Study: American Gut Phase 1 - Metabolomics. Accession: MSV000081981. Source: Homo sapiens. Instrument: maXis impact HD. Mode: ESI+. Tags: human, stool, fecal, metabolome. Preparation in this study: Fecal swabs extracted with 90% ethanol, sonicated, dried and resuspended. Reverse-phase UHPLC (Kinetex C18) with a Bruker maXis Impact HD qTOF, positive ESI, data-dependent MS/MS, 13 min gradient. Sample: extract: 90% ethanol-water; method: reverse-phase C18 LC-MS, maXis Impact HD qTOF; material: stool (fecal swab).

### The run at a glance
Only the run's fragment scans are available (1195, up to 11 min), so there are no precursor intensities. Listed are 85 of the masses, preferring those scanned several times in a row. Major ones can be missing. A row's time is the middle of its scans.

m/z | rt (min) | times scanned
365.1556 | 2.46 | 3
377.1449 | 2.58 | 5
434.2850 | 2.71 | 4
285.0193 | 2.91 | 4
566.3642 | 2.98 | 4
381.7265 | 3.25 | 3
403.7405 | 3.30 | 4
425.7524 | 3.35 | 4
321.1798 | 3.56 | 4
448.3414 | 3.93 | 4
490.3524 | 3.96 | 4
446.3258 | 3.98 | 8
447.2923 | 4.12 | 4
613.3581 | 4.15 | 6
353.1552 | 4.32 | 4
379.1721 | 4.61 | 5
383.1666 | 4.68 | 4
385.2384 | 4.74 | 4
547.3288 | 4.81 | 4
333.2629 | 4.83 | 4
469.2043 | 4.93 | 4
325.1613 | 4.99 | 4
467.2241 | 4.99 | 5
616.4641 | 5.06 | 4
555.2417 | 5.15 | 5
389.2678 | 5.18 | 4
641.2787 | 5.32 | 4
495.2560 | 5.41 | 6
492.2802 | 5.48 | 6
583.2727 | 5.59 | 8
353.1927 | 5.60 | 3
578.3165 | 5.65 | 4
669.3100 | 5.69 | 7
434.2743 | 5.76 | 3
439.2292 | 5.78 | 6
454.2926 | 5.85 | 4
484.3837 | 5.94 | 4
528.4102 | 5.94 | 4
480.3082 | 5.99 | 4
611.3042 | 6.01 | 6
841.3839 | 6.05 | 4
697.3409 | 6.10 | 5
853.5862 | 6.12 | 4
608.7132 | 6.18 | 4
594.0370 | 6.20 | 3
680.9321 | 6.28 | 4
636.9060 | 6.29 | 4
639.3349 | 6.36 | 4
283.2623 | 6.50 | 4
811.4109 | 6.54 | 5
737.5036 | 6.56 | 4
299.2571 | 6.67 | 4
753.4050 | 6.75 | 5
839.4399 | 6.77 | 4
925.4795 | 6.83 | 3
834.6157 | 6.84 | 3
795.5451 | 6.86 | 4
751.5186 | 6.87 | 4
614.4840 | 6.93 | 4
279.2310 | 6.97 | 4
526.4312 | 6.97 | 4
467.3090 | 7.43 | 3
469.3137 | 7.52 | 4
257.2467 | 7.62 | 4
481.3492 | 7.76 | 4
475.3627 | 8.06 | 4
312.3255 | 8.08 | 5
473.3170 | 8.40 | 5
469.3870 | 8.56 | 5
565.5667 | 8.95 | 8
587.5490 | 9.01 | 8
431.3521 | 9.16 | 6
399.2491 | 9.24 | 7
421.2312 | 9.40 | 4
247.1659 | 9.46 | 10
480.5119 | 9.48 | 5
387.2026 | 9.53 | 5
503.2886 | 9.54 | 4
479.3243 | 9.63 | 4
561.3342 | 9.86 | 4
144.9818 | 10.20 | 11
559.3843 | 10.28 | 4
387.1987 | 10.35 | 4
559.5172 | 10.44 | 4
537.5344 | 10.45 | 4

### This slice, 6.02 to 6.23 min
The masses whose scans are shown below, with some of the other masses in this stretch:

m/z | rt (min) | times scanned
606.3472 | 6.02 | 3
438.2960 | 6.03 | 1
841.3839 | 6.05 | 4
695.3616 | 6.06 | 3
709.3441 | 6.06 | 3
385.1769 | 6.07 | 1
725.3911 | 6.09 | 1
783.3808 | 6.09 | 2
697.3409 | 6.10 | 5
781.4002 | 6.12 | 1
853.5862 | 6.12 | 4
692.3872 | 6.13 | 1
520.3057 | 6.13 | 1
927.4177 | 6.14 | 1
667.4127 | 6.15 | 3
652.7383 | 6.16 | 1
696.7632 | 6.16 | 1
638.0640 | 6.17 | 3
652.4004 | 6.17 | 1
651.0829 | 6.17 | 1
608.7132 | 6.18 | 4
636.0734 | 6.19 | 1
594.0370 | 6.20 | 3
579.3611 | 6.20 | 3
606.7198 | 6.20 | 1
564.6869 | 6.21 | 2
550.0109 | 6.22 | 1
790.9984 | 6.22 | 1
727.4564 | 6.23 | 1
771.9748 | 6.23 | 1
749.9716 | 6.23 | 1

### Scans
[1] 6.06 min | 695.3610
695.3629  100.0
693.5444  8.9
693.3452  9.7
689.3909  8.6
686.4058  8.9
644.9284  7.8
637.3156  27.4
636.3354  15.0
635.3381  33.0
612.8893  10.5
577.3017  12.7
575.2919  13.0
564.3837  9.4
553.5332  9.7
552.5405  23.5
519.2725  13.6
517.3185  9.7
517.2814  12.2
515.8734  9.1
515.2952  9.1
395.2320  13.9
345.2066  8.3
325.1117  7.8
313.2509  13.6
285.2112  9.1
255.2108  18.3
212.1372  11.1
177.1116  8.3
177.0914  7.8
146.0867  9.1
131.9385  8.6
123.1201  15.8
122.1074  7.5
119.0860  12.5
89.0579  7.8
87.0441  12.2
Ion formula probably C36H55O13+. A better scan would help confirm this.

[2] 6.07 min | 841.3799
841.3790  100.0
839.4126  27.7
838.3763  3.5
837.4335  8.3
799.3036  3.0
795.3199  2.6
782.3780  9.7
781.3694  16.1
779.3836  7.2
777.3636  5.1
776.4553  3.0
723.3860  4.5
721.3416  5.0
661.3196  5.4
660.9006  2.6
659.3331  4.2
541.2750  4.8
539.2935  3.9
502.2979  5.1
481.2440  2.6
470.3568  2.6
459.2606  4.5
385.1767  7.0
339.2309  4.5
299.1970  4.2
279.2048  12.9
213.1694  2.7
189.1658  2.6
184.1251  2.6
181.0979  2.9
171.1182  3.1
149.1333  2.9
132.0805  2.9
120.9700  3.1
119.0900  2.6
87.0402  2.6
Ion formula probably C39H62NaO18+. This ion alone may not settle the call.

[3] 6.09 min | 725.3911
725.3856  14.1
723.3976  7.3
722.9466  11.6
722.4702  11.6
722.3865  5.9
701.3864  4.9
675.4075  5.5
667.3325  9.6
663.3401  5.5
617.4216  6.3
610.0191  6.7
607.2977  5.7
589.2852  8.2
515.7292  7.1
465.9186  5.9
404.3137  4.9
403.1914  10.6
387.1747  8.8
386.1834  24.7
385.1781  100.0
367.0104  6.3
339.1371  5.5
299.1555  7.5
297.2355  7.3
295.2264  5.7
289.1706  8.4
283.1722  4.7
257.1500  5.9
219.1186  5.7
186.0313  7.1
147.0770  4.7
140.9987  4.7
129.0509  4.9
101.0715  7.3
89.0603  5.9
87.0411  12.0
Small ions: 101.0715 C4H9N2O+, 89.0603 C4H9O2+.

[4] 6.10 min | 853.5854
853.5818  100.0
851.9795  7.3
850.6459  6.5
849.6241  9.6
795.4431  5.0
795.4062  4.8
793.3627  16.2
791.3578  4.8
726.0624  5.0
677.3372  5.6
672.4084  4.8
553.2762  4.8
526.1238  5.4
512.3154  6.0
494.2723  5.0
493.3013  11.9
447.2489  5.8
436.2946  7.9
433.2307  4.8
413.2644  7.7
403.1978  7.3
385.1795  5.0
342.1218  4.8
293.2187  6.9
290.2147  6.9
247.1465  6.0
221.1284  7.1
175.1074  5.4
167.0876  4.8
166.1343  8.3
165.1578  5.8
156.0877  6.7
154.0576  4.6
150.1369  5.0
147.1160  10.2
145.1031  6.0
Ion formula probably C42H86NaO15+. This ion alone may not settle the call.

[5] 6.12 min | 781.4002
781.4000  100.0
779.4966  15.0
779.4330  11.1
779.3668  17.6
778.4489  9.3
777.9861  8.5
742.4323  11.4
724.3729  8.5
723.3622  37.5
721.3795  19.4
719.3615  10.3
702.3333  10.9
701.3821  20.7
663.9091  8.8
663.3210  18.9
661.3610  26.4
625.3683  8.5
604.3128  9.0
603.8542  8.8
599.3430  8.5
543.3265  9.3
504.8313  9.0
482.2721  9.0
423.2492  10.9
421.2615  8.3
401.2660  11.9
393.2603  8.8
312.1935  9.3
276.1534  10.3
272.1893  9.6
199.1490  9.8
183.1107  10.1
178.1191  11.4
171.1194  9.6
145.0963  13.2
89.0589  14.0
Neutral losses: C2H4O2 to 721.3795. Small ions: 145.0963 C6H13N2O2+, 89.0589 C4H9O2+. Often a marker: 89.0589 (polyethylene glycol unit); isomers are possible.

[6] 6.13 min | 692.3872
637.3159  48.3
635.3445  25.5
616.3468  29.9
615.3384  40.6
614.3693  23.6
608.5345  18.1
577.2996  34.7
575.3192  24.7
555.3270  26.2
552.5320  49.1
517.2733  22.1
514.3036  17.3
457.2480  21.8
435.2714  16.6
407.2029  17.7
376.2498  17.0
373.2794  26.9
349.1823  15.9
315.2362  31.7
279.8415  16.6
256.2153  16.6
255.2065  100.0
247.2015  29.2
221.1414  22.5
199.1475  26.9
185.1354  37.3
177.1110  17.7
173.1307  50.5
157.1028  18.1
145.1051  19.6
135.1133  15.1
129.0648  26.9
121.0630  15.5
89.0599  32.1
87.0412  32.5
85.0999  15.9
Ion formula probably C33H58NO14+. A better scan would help confirm this. Some main peaks are unassigned, so the spectrum may be mixed.

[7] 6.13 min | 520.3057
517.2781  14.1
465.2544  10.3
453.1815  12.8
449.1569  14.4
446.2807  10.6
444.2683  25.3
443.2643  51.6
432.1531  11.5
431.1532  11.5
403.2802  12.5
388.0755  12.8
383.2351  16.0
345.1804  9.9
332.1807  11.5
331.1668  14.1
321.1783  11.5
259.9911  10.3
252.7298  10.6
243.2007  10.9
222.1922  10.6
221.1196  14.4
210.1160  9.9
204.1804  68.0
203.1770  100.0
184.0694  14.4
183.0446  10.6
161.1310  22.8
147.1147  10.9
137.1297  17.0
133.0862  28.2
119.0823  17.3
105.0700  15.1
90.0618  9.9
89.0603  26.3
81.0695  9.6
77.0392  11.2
Small ions: 133.0862 C6H13O3+, 105.0700 C8H9+, 89.0603 C4H9O2+, 81.0695 C6H9+, 77.0392 C6H5+. Often a marker: 133.0862 (polyethylene glycol unit), 89.0603 (polyethylene glycol unit); isomers are possible.

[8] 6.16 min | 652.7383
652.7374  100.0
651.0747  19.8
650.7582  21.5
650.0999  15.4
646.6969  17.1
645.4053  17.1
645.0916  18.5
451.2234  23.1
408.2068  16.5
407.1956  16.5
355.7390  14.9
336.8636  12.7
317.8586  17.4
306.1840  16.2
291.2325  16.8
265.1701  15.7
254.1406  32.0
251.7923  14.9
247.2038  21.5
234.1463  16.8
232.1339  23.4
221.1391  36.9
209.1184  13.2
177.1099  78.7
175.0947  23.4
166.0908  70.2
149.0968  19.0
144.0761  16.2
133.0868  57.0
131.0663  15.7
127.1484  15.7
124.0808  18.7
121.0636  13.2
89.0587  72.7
Small ions: 149.0968 C10H13O+, 144.0761 C5H10N3O2+, 127.1484 C9H19+, 89.0587 C4H9O2+. Often a marker: 89.0587 (polyethylene glycol unit); isomers are possible.

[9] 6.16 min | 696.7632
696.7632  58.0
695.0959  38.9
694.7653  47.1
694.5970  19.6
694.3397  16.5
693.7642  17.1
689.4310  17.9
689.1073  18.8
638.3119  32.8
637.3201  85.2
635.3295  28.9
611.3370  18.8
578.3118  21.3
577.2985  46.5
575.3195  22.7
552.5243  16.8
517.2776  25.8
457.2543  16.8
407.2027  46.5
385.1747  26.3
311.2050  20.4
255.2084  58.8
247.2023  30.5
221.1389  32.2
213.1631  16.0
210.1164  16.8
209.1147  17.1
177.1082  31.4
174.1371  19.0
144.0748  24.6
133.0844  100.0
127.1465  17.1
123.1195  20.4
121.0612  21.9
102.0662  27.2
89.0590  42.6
Small ions: 89.0590 C4H9O2+. Often a marker: 89.0590 (polyethylene glycol unit); isomers are possible.

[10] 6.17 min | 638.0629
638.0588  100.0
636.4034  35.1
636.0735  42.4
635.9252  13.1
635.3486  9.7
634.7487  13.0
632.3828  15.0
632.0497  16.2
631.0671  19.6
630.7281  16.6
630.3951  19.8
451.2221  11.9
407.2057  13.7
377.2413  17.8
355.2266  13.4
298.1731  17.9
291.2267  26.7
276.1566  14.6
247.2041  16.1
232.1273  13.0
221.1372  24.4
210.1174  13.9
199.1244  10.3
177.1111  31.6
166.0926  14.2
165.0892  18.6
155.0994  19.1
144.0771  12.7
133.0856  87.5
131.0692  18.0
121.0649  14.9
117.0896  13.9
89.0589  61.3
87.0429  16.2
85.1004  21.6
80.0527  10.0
Small ions: 121.0649 C8H9O+, 89.0589 C4H9O2+, 87.0429 C4H7O2+, 85.1004 C6H13+. Often a marker: 89.0589 (polyethylene glycol unit); isomers are possible.

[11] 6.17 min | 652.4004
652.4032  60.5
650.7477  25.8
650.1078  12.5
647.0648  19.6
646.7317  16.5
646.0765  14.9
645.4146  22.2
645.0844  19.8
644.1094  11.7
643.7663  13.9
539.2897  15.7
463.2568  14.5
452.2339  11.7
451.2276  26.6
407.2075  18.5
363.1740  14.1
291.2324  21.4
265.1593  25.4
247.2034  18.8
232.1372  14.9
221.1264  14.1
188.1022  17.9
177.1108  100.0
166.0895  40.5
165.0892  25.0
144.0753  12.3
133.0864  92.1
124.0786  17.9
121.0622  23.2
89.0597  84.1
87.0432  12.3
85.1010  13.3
Small ions: 133.0864 C6H13O3+, 89.0597 C4H9O2+, 87.0432 C4H7O2+, 85.1010 C6H13+. Often a marker: 133.0864 (polyethylene glycol unit), 89.0597 (polyethylene glycol unit); isomers are possible.

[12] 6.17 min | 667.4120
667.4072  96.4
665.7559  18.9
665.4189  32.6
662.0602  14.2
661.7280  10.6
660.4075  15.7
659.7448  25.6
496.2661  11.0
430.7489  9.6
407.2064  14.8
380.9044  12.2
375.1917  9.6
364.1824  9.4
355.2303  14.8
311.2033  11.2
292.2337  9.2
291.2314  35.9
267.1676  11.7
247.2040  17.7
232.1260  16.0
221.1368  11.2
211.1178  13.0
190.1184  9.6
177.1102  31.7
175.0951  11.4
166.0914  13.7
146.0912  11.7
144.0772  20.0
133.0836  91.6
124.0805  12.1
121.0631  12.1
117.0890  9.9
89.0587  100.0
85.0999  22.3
Small ions: 146.0912 C5H12N3O2+, 89.0587 C4H9O2+. Often a marker: 89.0587 (polyethylene glycol unit); isomers are possible.

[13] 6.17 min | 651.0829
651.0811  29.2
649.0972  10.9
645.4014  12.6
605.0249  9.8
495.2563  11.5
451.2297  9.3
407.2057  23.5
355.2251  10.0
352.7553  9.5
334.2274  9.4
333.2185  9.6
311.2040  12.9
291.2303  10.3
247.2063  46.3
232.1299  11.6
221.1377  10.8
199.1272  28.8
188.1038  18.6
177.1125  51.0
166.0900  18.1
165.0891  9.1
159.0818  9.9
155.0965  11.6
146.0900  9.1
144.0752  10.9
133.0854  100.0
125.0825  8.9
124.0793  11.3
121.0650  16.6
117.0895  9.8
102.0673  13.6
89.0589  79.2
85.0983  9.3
Small ions: 121.0650 C8H9O+, 89.0589 C4H9O2+. Often a marker: 89.0589 (polyethylene glycol unit); isomers are possible.

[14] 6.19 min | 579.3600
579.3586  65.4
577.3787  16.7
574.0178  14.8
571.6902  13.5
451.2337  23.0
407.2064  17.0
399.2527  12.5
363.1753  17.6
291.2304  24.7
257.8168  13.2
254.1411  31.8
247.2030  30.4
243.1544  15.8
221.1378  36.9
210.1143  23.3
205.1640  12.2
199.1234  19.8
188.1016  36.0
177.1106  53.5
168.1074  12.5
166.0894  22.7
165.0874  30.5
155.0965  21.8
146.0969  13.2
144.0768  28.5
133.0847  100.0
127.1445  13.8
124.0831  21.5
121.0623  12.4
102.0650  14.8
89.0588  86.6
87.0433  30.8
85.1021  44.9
Small ions: 146.0969 C10H12N+, 102.0650 C3H8N3O+, 89.0588 C4H9O2+, 87.0433 C4H7O2+. Often a marker: 89.0588 (polyethylene glycol unit); isomers are possible.

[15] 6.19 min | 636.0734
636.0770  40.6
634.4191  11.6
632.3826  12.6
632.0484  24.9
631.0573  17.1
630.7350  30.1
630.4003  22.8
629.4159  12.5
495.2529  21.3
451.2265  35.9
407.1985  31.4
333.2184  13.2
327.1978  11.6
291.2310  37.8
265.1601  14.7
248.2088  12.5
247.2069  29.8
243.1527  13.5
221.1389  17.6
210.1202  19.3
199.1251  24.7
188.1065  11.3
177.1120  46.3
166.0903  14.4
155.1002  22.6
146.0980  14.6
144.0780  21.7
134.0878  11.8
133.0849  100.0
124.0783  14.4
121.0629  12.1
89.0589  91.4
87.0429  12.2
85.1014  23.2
Small ions: 89.0589 C4H9O2+, 85.1014 C6H13+. Often a marker: 89.0589 (polyethylene glycol unit); isomers are possible.

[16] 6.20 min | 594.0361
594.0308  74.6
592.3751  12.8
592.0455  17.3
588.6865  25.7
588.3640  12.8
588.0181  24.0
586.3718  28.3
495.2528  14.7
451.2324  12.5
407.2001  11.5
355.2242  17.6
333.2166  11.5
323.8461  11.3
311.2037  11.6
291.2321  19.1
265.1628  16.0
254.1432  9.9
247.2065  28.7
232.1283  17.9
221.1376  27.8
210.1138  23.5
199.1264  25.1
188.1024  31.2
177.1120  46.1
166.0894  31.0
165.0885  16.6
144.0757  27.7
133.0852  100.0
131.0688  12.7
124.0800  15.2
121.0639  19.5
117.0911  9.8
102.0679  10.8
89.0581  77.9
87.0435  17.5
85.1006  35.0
Small ions: 144.0757 C5H10N3O2+, 117.0911 C6H13O2+, 87.0435 C4H7O2+, 85.1006 C6H13+.

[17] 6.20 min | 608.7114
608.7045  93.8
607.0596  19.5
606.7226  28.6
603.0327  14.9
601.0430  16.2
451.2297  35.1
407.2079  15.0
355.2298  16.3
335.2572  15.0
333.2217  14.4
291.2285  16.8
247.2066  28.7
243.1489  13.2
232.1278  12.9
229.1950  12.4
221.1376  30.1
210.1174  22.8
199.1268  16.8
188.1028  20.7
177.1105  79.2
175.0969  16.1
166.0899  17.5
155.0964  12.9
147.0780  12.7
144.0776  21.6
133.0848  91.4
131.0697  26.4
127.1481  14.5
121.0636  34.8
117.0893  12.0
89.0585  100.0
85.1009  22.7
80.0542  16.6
Small ions: 127.1481 C9H19+, 89.0585 C4H9O2+, 85.1009 C6H13+. Often a marker: 89.0585 (polyethylene glycol unit); isomers are possible.

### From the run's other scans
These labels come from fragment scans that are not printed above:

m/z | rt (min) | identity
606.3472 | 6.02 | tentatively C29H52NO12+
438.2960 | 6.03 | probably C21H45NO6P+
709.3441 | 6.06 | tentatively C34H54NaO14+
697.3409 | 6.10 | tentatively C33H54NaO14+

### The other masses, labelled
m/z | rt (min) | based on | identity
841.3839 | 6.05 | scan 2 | tentatively C39H62NaO18+
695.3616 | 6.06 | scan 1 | tentatively C36H55O13+
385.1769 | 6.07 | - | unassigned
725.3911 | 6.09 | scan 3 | unassigned
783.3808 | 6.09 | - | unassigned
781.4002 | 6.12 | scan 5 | unassigned
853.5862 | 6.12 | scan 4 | tentatively C42H86NaO15+
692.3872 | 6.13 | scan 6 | tentatively C33H58NO14+ (the spectrum may be mixed)
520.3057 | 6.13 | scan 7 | unassigned
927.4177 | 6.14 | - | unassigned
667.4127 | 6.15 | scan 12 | unassigned
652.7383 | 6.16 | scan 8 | unassigned
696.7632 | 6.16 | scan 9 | unassigned
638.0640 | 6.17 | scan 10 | unassigned
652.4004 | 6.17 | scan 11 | unassigned
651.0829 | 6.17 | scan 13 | unassigned
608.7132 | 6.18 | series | probably an ethoxylated polymer, in a series with steps of C2H4O
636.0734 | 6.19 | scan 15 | unassigned
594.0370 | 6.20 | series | probably an ethoxylated polymer, in a series with steps of C2H4O
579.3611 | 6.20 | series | probably an ethoxylated polymer, in a series with steps of C2H4O
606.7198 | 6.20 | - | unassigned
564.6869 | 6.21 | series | probably an ethoxylated polymer, in a series with steps of C2H4O
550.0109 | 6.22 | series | probably an ethoxylated polymer, in a series with steps of C2H4O
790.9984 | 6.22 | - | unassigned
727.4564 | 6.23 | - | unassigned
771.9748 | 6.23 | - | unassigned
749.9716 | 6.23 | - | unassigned